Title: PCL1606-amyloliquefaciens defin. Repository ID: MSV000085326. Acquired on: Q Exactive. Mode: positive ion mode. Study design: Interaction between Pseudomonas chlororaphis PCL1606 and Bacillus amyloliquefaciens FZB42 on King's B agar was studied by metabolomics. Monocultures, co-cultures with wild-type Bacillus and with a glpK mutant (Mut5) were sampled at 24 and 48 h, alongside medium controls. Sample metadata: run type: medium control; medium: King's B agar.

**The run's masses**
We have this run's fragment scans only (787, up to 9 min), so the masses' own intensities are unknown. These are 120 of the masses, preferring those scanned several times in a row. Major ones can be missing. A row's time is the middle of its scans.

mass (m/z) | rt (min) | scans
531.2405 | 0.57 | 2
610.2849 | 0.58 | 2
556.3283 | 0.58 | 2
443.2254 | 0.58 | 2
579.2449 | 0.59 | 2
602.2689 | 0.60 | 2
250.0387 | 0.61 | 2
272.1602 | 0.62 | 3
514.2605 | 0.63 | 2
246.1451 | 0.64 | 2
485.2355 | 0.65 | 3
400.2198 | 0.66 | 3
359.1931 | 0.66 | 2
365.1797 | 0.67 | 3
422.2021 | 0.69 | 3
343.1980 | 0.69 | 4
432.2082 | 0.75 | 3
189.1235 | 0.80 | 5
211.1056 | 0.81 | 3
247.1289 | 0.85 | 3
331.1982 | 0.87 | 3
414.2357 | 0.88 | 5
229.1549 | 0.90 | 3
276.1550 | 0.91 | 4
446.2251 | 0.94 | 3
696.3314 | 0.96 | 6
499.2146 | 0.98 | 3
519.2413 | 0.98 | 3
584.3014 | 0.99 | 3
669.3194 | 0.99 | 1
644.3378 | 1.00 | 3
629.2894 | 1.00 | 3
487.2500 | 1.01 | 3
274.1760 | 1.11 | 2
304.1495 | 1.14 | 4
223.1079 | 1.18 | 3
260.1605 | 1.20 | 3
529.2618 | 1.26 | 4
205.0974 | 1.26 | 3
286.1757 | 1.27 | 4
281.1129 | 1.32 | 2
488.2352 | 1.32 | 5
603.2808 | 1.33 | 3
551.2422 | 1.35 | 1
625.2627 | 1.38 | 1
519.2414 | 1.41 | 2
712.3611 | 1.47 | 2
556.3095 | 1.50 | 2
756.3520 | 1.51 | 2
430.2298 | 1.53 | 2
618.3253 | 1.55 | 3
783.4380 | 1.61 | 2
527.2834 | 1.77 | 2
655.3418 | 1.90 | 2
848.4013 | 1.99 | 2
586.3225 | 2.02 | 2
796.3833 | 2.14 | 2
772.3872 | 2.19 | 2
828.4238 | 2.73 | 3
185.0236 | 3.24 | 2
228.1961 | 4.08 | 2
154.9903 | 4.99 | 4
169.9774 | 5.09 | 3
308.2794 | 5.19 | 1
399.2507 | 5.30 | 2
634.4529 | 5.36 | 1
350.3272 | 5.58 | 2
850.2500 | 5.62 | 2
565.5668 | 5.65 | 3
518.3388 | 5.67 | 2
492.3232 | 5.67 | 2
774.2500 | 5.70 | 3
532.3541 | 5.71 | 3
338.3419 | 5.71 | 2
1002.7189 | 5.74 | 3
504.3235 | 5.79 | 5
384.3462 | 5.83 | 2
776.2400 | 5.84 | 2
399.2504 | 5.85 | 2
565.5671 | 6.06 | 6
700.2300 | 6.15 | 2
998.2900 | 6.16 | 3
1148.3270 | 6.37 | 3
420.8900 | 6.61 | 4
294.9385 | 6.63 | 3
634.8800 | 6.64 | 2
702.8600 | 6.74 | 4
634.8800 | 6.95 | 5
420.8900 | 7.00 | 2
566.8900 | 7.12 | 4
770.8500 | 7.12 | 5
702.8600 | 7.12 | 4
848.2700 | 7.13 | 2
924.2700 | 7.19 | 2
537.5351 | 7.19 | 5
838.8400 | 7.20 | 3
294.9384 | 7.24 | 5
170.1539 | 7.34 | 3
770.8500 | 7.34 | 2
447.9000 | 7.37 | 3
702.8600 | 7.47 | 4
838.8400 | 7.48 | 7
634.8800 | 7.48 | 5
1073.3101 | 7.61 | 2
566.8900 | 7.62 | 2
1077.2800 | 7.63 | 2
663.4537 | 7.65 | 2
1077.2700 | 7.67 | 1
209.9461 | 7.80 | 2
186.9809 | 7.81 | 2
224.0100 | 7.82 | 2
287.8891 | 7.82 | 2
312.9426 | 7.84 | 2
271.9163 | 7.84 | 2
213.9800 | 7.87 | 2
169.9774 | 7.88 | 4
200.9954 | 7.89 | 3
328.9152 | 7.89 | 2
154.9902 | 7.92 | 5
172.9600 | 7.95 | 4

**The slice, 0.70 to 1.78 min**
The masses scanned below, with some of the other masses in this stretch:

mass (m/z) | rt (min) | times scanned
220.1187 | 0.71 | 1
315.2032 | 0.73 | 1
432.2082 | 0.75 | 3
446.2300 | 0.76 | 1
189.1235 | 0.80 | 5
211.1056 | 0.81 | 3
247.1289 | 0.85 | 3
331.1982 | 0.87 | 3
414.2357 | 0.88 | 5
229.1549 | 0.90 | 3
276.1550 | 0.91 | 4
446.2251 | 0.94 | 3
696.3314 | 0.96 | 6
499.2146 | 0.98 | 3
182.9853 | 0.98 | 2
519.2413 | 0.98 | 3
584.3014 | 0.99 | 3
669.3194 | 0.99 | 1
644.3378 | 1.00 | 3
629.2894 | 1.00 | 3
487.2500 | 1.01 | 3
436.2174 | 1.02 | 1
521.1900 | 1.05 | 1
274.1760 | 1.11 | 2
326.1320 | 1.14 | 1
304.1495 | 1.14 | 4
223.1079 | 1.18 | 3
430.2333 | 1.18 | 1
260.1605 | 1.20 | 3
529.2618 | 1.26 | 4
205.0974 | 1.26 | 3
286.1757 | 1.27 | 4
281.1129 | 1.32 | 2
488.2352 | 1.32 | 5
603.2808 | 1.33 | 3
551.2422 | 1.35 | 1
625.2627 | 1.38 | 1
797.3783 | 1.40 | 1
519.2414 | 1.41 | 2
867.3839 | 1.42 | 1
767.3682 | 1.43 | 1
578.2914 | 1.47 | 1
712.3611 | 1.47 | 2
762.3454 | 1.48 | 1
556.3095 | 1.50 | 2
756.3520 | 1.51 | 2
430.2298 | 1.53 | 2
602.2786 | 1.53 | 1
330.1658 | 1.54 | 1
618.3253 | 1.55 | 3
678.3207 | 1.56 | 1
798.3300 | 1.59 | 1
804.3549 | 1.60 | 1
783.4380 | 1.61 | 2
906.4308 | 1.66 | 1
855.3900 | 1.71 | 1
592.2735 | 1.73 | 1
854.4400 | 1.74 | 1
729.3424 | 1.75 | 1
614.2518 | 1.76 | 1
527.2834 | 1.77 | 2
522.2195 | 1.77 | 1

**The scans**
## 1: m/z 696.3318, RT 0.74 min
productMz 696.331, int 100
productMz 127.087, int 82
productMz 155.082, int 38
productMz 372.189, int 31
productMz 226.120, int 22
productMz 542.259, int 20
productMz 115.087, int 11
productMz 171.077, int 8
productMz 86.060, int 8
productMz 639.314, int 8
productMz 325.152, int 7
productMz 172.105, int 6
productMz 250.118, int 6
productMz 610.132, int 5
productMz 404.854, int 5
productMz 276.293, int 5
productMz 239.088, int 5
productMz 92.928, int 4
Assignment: Ion C29H46N9O11+, likely [M+H]+ of C29H45N9O11; structure open. (p = 0.82).
Fragment ions: 86.060: C4H8NO+; 115.087: C5H11N2O+; 127.087: C6H11N2O+; 155.082: C7H11N2O2+; 171.077: C7H11N2O3+; 226.120: C10H16N3O3+; 250.118: C12H16N3O3+; 639.314: C27H43N8O10+ (C2H3NO lost); 696.331: precursor
Structure candidates for C29H45N9O11 [M+H]+, most likely first: CC(NC(=O)CNC(=O)C(CCC(N)=O)NC(=O)C1CCCN1C(=O)CNC(=O)C1CC(O)CN1C(=O)C1CCCN1C(=O)CN)C(=O)O (in silico): 21%; none of these: 79%

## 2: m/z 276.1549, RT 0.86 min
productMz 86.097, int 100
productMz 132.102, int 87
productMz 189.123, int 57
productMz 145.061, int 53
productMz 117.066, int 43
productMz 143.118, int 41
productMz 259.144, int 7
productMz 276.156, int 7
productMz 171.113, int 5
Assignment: Ion C11H22N3O5+, likely [M+H]+ of C11H21N3O5; structure open. (p = 0.98).
Fragment ions: 86.097: C5H12N+; 117.066: C4H9N2O2+; 132.102: C6H14NO2+; 143.118: C7H15N2O+; 145.061: C5H9N2O3+; 171.113: C8H15N2O2+; 189.123: C8H17N2O3+ (C3H5NO2 lost); 276.156: precursor
Structure candidates for C11H21N3O5 [M+H]+, most likely first: Ser-Gly-Leu, CC(C)CC(NC(=O)CNC(=O)C(N)CO)C(=O)O: 28%; Ser-Gly-Ile, CCC(C)C(NC(=O)CNC(=O)C(N)CO)C(=O)O: 9%; none of these: 63%

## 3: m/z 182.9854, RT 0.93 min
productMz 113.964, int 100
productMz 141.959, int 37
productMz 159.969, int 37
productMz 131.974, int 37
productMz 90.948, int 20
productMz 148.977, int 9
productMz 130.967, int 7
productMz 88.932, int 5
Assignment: Likely inorganic or metal-containing ion. (p = 0.80)

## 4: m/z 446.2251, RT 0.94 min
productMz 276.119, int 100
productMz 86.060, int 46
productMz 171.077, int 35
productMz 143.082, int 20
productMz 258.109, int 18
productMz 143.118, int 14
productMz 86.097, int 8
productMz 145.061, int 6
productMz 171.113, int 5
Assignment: Ion C18H32N5O8+, likely [M+H]+ of C18H31N5O8; structure open. (p = 0.99).
Fragment ions: 86.060: C4H8NO+; 86.097: C5H12N+; 143.082: C6H11N2O2+; 143.118: C7H15N2O+; 145.061: C5H9N2O3+; 171.077: C7H11N2O3+; 171.113: C8H15N2O2+; 258.109: C10H16N3O5+; 276.119: C10H18N3O6+
Structure candidates for C18H31N5O8 [M+H]+, most likely first: CC(C)CC(NC(=O)CN)C(=O)N1CC(O)CC1C(=O)NCC(=O)NC(CO)C(=O)O (in silico): 7%; CCC(C)C(NC(=O)CN)C(=O)N1CC(O)CC1C(=O)NCC(=O)NC(CO)C(=O)O (in silico): 4%; none of these: 89%

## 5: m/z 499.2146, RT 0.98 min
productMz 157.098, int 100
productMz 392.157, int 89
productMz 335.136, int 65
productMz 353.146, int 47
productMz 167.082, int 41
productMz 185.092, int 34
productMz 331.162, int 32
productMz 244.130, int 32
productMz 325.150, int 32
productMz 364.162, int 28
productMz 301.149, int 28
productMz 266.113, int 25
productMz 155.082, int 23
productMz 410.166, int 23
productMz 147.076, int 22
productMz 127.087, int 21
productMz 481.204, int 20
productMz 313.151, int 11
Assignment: Ion C20H31N6O9+, likely [M+H]+ of C20H30N6O9; structure open. (p = 0.98).
Fragment ions: 127.087: C6H11N2O+; 147.076: C5H11N2O3+; 155.082: C7H11N2O2+; 157.098: C7H13N2O2+; 167.082: C8H11N2O2+; 185.092: C8H13N2O3+; 244.130: C10H18N3O4+; 331.162: C13H23N4O6+; 353.146: C15H21N4O6+; 392.157: C17H22N5O6+; 410.166: C17H24N5O7+ (C3H7NO2 lost); 481.204: C20H29N6O8+ (H2O lost)
Structure candidates for C20H30N6O9 [M+H]+, most likely first: CC(NC(=O)CNC(=O)C(CO)NC(=O)C1CCCN1C(=O)CNC(=O)C1CCC(=O)N1)C(=O)O (in silico): 15%; none of these: 85%

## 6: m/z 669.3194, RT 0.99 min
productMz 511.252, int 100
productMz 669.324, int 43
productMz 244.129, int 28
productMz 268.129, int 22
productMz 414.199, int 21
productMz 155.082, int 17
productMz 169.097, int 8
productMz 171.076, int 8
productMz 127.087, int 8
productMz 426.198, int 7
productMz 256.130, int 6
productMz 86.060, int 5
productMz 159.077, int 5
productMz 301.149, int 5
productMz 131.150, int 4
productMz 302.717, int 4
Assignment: Low-mass fragments fit 171.076 C7H11N2O3+, 86.060 C4H8NO+. No formula scored well. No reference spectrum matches.

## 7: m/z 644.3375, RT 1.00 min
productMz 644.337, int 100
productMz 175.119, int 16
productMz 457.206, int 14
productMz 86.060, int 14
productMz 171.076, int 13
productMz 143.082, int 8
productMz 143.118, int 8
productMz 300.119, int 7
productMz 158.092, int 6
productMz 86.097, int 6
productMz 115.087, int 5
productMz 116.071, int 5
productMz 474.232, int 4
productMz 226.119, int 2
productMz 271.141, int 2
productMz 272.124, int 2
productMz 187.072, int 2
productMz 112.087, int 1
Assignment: Ion C26H46N9O10+, likely [M+H]+ of C26H45N9O10; structure open. (p = 0.98).
Fragment ions: 86.060: C4H8NO+; 86.097: C5H12N+; 112.087: C5H10N3+; 115.087: C5H11N2O+; 116.071: C5H10NO2+; 143.082: C6H11N2O2+; 143.118: C7H15N2O+; 158.092: C6H12N3O2+; 171.076: C7H11N2O3+; 175.119: C6H15N4O2+; 226.119: C10H16N3O3+; 644.337: precursor
Structure candidates for C26H45N9O10 [M+H]+, most likely first: CC(C)CC(NC(=O)CN)C(=O)N1CC(O)CC1C(=O)NCC(=O)NC(CCC(=O)O)C(=O)NC(CCCN=C(N)N)C(=O)O: 11%; CCC(C)C(NC(=O)CN)C(=O)N1CC(O)CC1C(=O)NCC(=O)NC(CCC(=O)O)C(=O)NC(CCCNC(=N)N)C(=O)O (in silico): 3%; none of these: 86%

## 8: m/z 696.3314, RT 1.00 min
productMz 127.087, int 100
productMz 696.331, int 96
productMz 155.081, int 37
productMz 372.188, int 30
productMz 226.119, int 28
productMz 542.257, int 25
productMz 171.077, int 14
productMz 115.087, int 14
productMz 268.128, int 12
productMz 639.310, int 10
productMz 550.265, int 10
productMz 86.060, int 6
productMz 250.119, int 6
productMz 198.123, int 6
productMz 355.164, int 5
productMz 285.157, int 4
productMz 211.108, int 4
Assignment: Ion C29H46N9O11+, likely [M+H]+ of C29H45N9O11; structure open. (p = 0.85).
Fragment ions: 86.060: C4H8NO+; 115.087: C5H11N2O+; 127.087: C6H11N2O+; 155.081: C7H11N2O2+; 171.077: C7H11N2O3+; 198.123: C9H16N3O2+; 211.108: C10H15N2O3+; 226.119: C10H16N3O3+; 250.119: C12H16N3O3+; 639.310: C27H43N8O10+ (C2H3NO lost); 696.331: precursor
Structure candidates for C29H45N9O11 [M+H]+, most likely first: CC(NC(=O)CNC(=O)C(CCC(N)=O)NC(=O)C1CCCN1C(=O)CNC(=O)C1CC(O)CN1C(=O)C1CCCN1C(=O)CN)C(=O)O (in silico): 21%; none of these: 79%

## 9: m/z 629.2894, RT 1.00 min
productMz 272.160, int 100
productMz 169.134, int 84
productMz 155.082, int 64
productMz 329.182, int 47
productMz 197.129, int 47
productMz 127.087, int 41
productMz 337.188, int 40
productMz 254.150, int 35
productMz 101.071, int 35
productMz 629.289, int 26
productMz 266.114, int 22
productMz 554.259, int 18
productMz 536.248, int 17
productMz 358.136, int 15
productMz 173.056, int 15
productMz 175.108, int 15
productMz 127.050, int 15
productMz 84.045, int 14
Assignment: Ion C25H41N8O11+, likely [M+H]+ of C25H40N8O11; structure open. (p = 0.82).
Fragment ions: 84.045: C4H6NO+; 101.071: C4H9N2O+; 127.050: C5H7N2O2+; 127.087: C6H11N2O+; 155.082: C7H11N2O2+; 169.134: C9H17N2O+; 173.056: C6H9N2O4+; 175.108: C7H15N2O3+; 197.129: C10H17N2O2+; 254.150: C12H20N3O3+; 536.248: C23H34N7O8+ (C2H7NO3 lost); 554.259: C23H36N7O9+ (C2H5NO2 lost); 629.289: precursor
Structure candidates for C25H40N8O11 [M+H]+, most likely first: CC(C)C(NC(=O)C1CCCN1C(=O)CNC(=O)C(CCC(N)=O)NC(=O)C(CC(=O)O)NC(=O)CN)C(=O)NCC(=O)O (in silico): 17%; none of these: 83%

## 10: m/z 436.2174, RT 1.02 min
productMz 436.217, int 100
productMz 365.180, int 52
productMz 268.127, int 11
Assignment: Ion C18H31N5NaO6+, likely [M+Na]+ of C18H31N5O6; structure open. (p = 0.98).
Structure candidates for C18H31N5O6 [M+Na]+, most likely first: CC(N)C(=O)NC(C(=O)NCC(=O)N1CCCC1C(=O)NC(C)C(=O)O)C(C)C: 43%; none of these: 57%

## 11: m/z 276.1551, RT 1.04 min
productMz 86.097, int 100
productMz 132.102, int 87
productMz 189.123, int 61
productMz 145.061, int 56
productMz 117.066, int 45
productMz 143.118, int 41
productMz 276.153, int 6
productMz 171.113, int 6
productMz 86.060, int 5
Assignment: Ion C11H22N3O5+, likely [M+H]+ of C11H21N3O5; structure open. (p = 0.98).
Fragment ions: 86.060: C4H8NO+; 86.097: C5H12N+; 117.066: C4H9N2O2+; 132.102: C6H14NO2+; 143.118: C7H15N2O+; 145.061: C5H9N2O3+; 171.113: C8H15N2O2+; 189.123: C8H17N2O3+ (C3H5NO2 lost); 276.153: precursor
Structure candidates for C11H21N3O5 [M+H]+, most likely first: Ser-Gly-Leu, CC(C)CC(NC(=O)CNC(=O)C(N)CO)C(=O)O: 45%; Ser-Gly-Ile, CCC(C)C(NC(=O)CNC(=O)C(N)CO)C(=O)O: 5%; none of these: 50%

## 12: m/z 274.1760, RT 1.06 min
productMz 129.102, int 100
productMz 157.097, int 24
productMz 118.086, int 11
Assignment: Ion C12H24N3O4+, likely [M+H]+ of C12H23N3O4; structure open. (p = 0.88).
Fragment ions: 118.086: C5H12NO2+; 129.102: C6H13N2O+; 157.097: C7H13N2O2+
Structure candidates for C12H23N3O4 [M+H]+, most likely first: Gly-Val-Val, CC(C)C(NC(=O)C(NC(=O)CN)C(C)C)C(=O)O: 40%; none of these: 60%

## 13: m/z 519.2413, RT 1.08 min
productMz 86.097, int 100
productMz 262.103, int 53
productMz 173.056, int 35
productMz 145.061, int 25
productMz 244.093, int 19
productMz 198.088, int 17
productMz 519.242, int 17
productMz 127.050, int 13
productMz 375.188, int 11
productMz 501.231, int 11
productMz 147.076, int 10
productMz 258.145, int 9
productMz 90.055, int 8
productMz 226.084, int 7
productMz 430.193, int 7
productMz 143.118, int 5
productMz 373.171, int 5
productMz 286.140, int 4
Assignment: Ion C20H35N6O10+, likely [M+H]+ of C20H34N6O10; structure open. (p = 0.98).
Fragment ions: 86.097: C5H12N+; 90.055: C3H8NO2+; 127.050: C5H7N2O2+; 143.118: C7H15N2O+; 145.061: C5H9N2O3+; 147.076: C5H11N2O3+; 173.056: C6H9N2O4+; 198.088: C8H12N3O3+; 244.093: C9H14N3O5+; 258.145: C11H20N3O4+; 262.103: C9H16N3O6+; 286.140: C12H20N3O5+; 373.171: C15H25N4O7+; 375.188: C15H27N4O7+; 430.193: C17H28N5O8+ (C3H7NO2 lost); 501.231: C20H33N6O9+ (H2O lost); 519.242: precursor

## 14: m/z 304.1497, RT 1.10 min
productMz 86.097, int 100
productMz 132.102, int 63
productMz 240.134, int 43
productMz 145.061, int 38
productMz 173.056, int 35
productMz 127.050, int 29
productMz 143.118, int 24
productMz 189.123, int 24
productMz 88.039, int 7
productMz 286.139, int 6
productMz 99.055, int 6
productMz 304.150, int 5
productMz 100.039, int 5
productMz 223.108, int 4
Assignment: Ion C12H22N3O6+, likely [M+H]+ of C12H21N3O6; structure open. (p = 1.00).
Fragment ions: 86.097: C5H12N+; 88.039: C3H6NO2+; 99.055: C4H7N2O+; 100.039: C4H6NO2+; 127.050: C5H7N2O2+; 132.102: C6H14NO2+; 143.118: C7H15N2O+; 145.061: C5H9N2O3+; 173.056: C6H9N2O4+; 189.123: C8H17N2O3+; 223.108: C11H15N2O3+; 240.134: C11H18N3O3+ (CH2O2 + H2O lost); 286.139: C12H20N3O5+ (H2O lost); 304.150: precursor
Structure candidates for C12H21N3O6 [M+H]+, most likely first: Asp-Gly-Leu, CC(C)CC(NC(=O)CNC(=O)C(N)CC(=O)O)C(=O)O: 17%; Asp-Gly-Ile, CCC(C)C(NC(=O)CNC(=O)C(N)CC(=O)O)C(=O)O: 9%; none of these: 74%

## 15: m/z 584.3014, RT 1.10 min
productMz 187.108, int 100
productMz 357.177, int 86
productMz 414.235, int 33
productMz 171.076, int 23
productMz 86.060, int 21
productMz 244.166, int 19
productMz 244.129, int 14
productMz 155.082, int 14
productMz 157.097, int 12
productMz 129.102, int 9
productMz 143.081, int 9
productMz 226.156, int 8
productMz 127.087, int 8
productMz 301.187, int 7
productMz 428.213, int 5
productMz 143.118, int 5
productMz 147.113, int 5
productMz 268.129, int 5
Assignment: Low-mass fragments fit 143.081 C6H11N2O2+, 86.060 C4H8NO+. No formula scored well. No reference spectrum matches.

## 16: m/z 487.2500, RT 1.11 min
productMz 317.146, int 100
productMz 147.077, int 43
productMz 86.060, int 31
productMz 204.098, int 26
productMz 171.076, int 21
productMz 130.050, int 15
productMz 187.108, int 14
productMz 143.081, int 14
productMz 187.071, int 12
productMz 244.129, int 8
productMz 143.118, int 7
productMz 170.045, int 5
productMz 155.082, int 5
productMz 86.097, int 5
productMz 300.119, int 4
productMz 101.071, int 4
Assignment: Tentative composition C20H35N6O8+. This ion alone may not settle the call. (p = 0.80).
Fragment ions: 86.060: C4H8NO+; 86.097: C5H12N+; 101.071: C4H9N2O+; 130.050: C5H8NO3+; 143.081: C6H11N2O2+; 143.118: C7H15N2O+; 147.077: C5H11N2O3+; 155.082: C7H11N2O2+; 170.045: C7H8NO4+; 171.076: C7H11N2O3+; 187.071: C7H11N2O4+; 187.108: C8H15N2O3+; 204.098: C7H14N3O4+; 244.129: C10H18N3O4+; 300.119: C12H18N3O6+; 317.146: C12H21N4O6+

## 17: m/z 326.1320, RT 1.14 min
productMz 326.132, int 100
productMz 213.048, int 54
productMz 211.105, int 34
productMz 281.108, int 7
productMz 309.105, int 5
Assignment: Elutes with scan 14, and together they fit one molecule, C12H21N3O6, as [M+H]+ there and [M+Na]+ here. The ion is then C12H21N3NaO6+.
Fragment ions: 211.105: C8H16N2NaO3+; 213.048: C6H10N2NaO5+; 309.105: C12H18N2NaO6+ (NH3 lost); 326.132: precursor

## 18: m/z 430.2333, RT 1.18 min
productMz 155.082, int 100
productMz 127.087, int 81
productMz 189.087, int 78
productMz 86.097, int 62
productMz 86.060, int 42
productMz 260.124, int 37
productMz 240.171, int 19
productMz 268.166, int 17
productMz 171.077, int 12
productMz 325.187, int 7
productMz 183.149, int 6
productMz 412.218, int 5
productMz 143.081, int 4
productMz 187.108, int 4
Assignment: Ion C18H32N5O7+, likely [M+H]+ of C18H31N5O7; structure open. (p = 0.76).
Fragment ions: 86.060: C4H8NO+; 86.097: C5H12N+; 127.087: C6H11N2O+; 143.081: C6H11N2O2+; 155.082: C7H11N2O2+; 171.077: C7H11N2O3+; 183.149: C10H19N2O+; 187.108: C8H15N2O3+; 189.087: C7H13N2O4+; 240.171: C12H22N3O2+; 260.124: C10H18N3O5+; 268.166: C13H22N3O3+; 325.187: C15H25N4O4+; 412.218: C18H30N5O6+ (H2O lost)
Structure candidates for C18H31N5O7 [M+H]+, most likely first: CC(C)CC(NC(=O)C1CCCN1C(=O)CN)C(=O)NCC(=O)NC(CO)C(=O)O: 7%; CCC(C)C(NC(=O)C1CCCN1C(=O)CN)C(=O)NCC(=O)NC(CO)C(=O)O: 4%; none of these: 89%

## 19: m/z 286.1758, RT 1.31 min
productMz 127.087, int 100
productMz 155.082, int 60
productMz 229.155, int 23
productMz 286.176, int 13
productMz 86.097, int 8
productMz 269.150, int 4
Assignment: Ion C13H24N3O4+, likely [M+H]+ of C13H23N3O4; structure open. (p = 0.99).
Fragment ions: 86.097: C5H12N+; 127.087: C6H11N2O+; 155.082: C7H11N2O2+; 229.155: C11H21N2O3+ (C2H3NO lost); 269.150: C13H21N2O4+ (NH3 lost); 286.176: precursor
Structure candidates for C13H23N3O4 [M+H]+, most likely first: Gly-Pro-Leu, CC(C)CC(NC(=O)C1CCCN1C(=O)CN)C(=O)O: 23%; Gly-Pro-Ile, CCC(C)C(NC(=O)C1CCCN1C(=O)CN)C(=O)O: 19%; none of these: 58%

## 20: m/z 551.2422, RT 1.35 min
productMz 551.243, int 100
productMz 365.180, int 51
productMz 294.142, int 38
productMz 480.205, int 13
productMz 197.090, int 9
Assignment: Tentative composition C22H36N6NaO9+. (p = 0.52).
Fragment ions: 197.090: C7H14N2NaO3+; 480.205: C19H31N5NaO8+ (C3H5NO lost); 551.243: precursor

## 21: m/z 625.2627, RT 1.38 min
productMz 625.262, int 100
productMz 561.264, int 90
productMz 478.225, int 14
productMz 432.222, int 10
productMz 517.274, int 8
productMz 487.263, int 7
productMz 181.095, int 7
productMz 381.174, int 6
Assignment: Tentative composition C25H42N6NaO9S+. This ion alone may not settle the call. (p = 0.81).
Fragment ions: 181.095: C7H14N2NaO2+; 625.262: precursor

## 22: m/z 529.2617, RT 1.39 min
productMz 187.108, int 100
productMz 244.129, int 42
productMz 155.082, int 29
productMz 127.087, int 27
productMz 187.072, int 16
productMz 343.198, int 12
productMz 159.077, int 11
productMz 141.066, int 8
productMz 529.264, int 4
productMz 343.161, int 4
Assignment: Ion C22H37N6O9+, likely [M+H]+ of C22H36N6O9; structure open. (p = 0.96). Likely class: Polypeptides.
Fragment ions: 127.087: C6H11N2O+; 141.066: C6H9N2O2+; 155.082: C7H11N2O2+; 159.077: C6H11N2O3+; 187.108: C8H15N2O3+; 244.129: C10H18N3O4+; 343.161: C14H23N4O6+; 529.264: precursor
Structure candidates for C22H36N6O9 [M+H]+, most likely first: CC(NC(=O)C1CCCN1C(=O)CNC(=O)C(NC(=O)C(CCC(=O)O)NC(=O)CN)C(C)C)C(=O)O (in silico): 14%; none of these: 86%

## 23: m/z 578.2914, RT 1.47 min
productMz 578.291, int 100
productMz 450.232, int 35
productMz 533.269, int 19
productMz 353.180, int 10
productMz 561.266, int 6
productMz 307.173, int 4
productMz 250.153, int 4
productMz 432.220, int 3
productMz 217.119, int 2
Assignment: Ion C24H41N7NaO8+, likely [M+Na]+ of C24H41N7O8; structure open. (p = 0.97).
Fragment ions: 250.153: C11H21N3NaO2+; 533.269: C23H38N6NaO7+ (CH3NO lost); 561.266: C24H38N6NaO8+ (NH3 lost); 578.291: precursor

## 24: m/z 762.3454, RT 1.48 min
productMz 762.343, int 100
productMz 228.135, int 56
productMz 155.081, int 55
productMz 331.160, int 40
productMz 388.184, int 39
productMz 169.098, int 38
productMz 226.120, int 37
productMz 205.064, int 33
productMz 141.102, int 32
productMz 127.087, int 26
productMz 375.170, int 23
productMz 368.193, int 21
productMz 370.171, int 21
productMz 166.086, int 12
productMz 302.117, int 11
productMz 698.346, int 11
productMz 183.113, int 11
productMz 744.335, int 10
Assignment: Tentative composition C30H52N9O12S+. (p = 0.63).
Fragment ions: 127.087: C6H11N2O+; 141.102: C7H13N2O+; 155.081: C7H11N2O2+; 698.346: C29H48N9O11+ (CH4OS lost); 744.335: C30H50N9O11S+ (H2O lost); 762.343: precursor

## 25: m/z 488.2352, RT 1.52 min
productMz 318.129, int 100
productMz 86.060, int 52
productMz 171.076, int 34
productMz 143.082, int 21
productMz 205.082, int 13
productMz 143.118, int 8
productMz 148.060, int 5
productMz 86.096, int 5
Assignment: [M+H]+ of C20H33N5O9; a weak lead is CC(C)CC(NC(=O)CN)C(=O)N1CC(O)CC1C(=O)NCC(=O)NC(CCC(=O)O)C(=O)O or something close to it. (p = 0.52).
Fragment ions: 86.060: C4H8NO+; 86.096: C5H12N+; 143.082: C6H11N2O2+; 143.118: C7H15N2O+; 148.060: C5H10NO4+; 171.076: C7H11N2O3+; 205.082: C7H13N2O5+; 318.129: C12H20N3O7+
Structure candidates for C20H33N5O9 [M+H]+, most likely first: CC(C)CC(NC(=O)CN)C(=O)N1CC(O)CC1C(=O)NCC(=O)NC(CCC(=O)O)C(=O)O: 41%; CCC(C)C(NC(=O)CN)C(=O)N1CC(O)CC1C(=O)NCC(=O)NC(CCC(=O)O)C(=O)O (in silico): 4%; none of these: 55%

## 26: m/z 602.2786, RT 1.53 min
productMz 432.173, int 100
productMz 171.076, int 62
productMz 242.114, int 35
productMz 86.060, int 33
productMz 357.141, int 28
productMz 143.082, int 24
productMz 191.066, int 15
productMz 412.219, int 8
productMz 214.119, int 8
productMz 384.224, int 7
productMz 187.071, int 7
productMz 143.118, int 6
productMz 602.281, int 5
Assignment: Ion C24H40N7O11+, likely [M+H]+ of C24H39N7O11; structure open. (p = 0.99).
Fragment ions: 86.060: C4H8NO+; 143.082: C6H11N2O2+; 143.118: C7H15N2O+; 171.076: C7H11N2O3+; 187.071: C7H11N2O4+; 191.066: C6H11N2O5+; 214.119: C9H16N3O3+; 432.173: C16H26N5O9+; 602.281: precursor

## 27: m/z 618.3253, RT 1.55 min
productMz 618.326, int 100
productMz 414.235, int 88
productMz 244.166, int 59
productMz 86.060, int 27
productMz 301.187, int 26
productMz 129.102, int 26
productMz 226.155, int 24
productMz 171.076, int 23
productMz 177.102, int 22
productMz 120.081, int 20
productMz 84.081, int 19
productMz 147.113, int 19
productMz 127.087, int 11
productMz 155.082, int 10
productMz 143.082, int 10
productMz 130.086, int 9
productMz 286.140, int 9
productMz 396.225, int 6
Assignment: Likely NCCCCC(NC(=O)C1CCCN1C(=O)CNC(=O)C1CC(O)CN1C(=O)C(Cc1ccccc1)NC(=O)CN)C(=O)O or a close isomer (C29H43N7O8, [M+H]+). (p = 0.75).
Fragment ions: 84.081: C5H10N+; 86.060: C4H8NO+; 120.081: C8H10N+; 127.087: C6H11N2O+; 129.102: C6H13N2O+; 130.086: C6H12NO2+; 143.082: C6H11N2O2+; 147.113: C6H15N2O2+; 155.082: C7H11N2O2+; 171.076: C7H11N2O3+; 177.102: C10H13N2O+; 226.155: C11H20N3O2+; 244.166: C11H22N3O3+; 301.187: C13H25N4O4+; 396.225: C18H30N5O5+; 414.235: C18H32N5O6+; 618.326: precursor

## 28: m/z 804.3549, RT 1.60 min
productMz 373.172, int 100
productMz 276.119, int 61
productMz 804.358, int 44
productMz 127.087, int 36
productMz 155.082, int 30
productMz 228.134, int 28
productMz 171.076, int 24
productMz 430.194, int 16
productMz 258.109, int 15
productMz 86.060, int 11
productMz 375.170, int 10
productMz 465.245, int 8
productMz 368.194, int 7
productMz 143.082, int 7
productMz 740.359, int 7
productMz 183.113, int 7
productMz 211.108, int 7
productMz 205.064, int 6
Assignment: Ion C32H54N9O13S+, likely [M+H]+ of C32H53N9O13S; structure open. (p = 0.75).
Fragment ions: 86.060: C4H8NO+; 127.087: C6H11N2O+; 143.082: C6H11N2O2+; 155.082: C7H11N2O2+; 171.076: C7H11N2O3+; 804.358: precursor

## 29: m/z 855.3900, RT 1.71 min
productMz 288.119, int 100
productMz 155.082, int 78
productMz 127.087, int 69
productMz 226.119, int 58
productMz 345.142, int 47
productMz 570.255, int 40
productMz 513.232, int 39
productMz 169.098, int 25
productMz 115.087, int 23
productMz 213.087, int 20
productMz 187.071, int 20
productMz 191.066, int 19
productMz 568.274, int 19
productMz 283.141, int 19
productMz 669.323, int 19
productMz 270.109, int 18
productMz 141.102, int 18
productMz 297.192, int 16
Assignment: Low-mass fragments fit 115.087 C5H11N2O+. No formula scored well. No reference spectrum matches.

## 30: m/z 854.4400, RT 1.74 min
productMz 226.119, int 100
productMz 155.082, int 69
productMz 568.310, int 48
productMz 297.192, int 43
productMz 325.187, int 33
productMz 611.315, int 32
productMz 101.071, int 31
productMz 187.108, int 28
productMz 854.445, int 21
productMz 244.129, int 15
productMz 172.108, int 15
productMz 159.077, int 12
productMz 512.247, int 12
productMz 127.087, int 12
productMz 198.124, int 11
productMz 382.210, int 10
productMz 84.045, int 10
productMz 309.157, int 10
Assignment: Low-mass fragments fit 101.071 C4H9N2O+, 84.045 C4H6NO+. No formula scored well. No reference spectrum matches.

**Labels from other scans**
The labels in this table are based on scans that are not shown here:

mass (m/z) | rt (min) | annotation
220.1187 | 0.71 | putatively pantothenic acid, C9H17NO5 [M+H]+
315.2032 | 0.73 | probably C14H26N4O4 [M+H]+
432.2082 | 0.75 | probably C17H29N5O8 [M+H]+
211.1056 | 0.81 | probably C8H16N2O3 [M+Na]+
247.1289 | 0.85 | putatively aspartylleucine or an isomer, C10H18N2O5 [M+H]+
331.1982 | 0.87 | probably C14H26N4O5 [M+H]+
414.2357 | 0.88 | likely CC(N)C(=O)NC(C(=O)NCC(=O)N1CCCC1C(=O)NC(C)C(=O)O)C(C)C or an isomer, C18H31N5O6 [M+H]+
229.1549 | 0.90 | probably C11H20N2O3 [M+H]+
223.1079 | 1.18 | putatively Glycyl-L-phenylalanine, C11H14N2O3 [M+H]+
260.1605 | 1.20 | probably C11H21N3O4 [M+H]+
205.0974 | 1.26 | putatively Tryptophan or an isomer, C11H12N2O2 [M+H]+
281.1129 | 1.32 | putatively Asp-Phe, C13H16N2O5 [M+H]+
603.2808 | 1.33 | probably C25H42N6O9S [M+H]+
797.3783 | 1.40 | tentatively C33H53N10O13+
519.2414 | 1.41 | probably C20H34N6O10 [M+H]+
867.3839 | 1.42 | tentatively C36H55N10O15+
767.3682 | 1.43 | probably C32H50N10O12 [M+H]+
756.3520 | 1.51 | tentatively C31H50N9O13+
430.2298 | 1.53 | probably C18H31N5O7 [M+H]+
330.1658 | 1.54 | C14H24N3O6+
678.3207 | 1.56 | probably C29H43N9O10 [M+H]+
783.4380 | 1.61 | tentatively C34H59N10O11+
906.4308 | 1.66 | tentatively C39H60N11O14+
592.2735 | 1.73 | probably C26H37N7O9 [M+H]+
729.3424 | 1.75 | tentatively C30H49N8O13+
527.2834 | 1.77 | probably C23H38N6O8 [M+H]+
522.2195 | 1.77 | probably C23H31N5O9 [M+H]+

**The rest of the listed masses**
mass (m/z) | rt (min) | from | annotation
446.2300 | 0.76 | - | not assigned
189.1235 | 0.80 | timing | probably [M+H]+ of the molecule that gives 211.1056 (C8H16N2O3)
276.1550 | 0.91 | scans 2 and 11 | probably C11H21N3O5 [M+H]+
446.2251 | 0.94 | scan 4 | probably C18H31N5O8 [M+H]+
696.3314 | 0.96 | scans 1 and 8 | probably C29H45N9O11 [M+H]+
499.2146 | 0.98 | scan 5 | probably C20H30N6O9 [M+H]+
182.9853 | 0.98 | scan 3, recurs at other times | probably an inorganic or metal-containing ion (perhaps background, or a peak's tail)
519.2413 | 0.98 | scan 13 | probably C20H34N6O10 [M+H]+
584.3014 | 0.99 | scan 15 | not assigned
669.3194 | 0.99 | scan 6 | not assigned
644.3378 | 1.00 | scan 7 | probably C26H45N9O10 [M+H]+
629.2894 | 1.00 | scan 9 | probably C25H40N8O11 [M+H]+
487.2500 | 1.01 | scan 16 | tentatively C20H35N6O8+
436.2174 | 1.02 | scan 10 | probably C18H31N5O6 [M+Na]+
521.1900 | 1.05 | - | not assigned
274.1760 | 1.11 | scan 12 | probably C12H23N3O4 [M+H]+
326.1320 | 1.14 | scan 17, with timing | probably [M+Na]+ of the molecule that gives 304.1495 (C12H21N3O6)
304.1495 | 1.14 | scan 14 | probably C12H21N3O6 [M+H]+
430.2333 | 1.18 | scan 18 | probably C18H31N5O7 [M+H]+
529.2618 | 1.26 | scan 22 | probably C22H36N6O9 [M+H]+
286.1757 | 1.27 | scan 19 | probably C13H23N3O4 [M+H]+
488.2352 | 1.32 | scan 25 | tentatively CC(C)CC(NC(=O)CN)C(=O)N1CC(O)CC1C(=O)NCC(=O)NC(CCC(=O)O)C(=O)O or an isomer, C20H33N5O9 [M+H]+
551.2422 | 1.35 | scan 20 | tentatively C22H36N6NaO9+
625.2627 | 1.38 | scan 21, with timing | probably [M+Na]+ of the molecule that gives 603.2808 (C25H42N6O9S)
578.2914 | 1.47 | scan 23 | probably C24H41N7O8 [M+Na]+
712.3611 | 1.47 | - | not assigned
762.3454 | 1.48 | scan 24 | tentatively C30H52N9O12S+
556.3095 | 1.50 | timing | probably [M+H]+ of the molecule that gives 578.2914 (C24H41N7O8)
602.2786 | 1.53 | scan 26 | probably C24H39N7O11 [M+H]+
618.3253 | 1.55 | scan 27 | likely NCCCCC(NC(=O)C1CCCN1C(=O)CNC(=O)C1CC(O)CN1C(=O)C(Cc1ccccc1)NC(=O)CN)C(=O)O or an isomer, C29H43N7O8 [M+H]+
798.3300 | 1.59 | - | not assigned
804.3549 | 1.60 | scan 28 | probably C32H53N9O13S [M+H]+
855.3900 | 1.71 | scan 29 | not assigned
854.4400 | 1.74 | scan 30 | not assigned
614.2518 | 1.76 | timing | probably [M+Na]+ of the molecule that gives 592.2735 (C26H37N7O9)

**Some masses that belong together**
- At 0.81 min, 2 masses probably come from one molecule, C8H16N2O3: 211.1056 [M+Na]+ and 189.1235 [M+H]+.
- At 1.14 min, 2 masses probably come from one molecule, C12H21N3O6: 304.1495 [M+H]+ and 326.1320 [M+Na]+.
- At 1.33 min, 2 masses probably come from one molecule, C25H42N6O9S: 603.2808 [M+H]+ and 625.2627 [M+Na]+.
- At 1.47 min, 2 masses probably come from one molecule, C24H41N7O8: 578.2914 [M+Na]+ and 556.3095 [M+H]+.
- At 1.73 min, 2 masses probably come from one molecule, C26H37N7O9: 592.2735 [M+H]+ and 614.2518 [M+Na]+.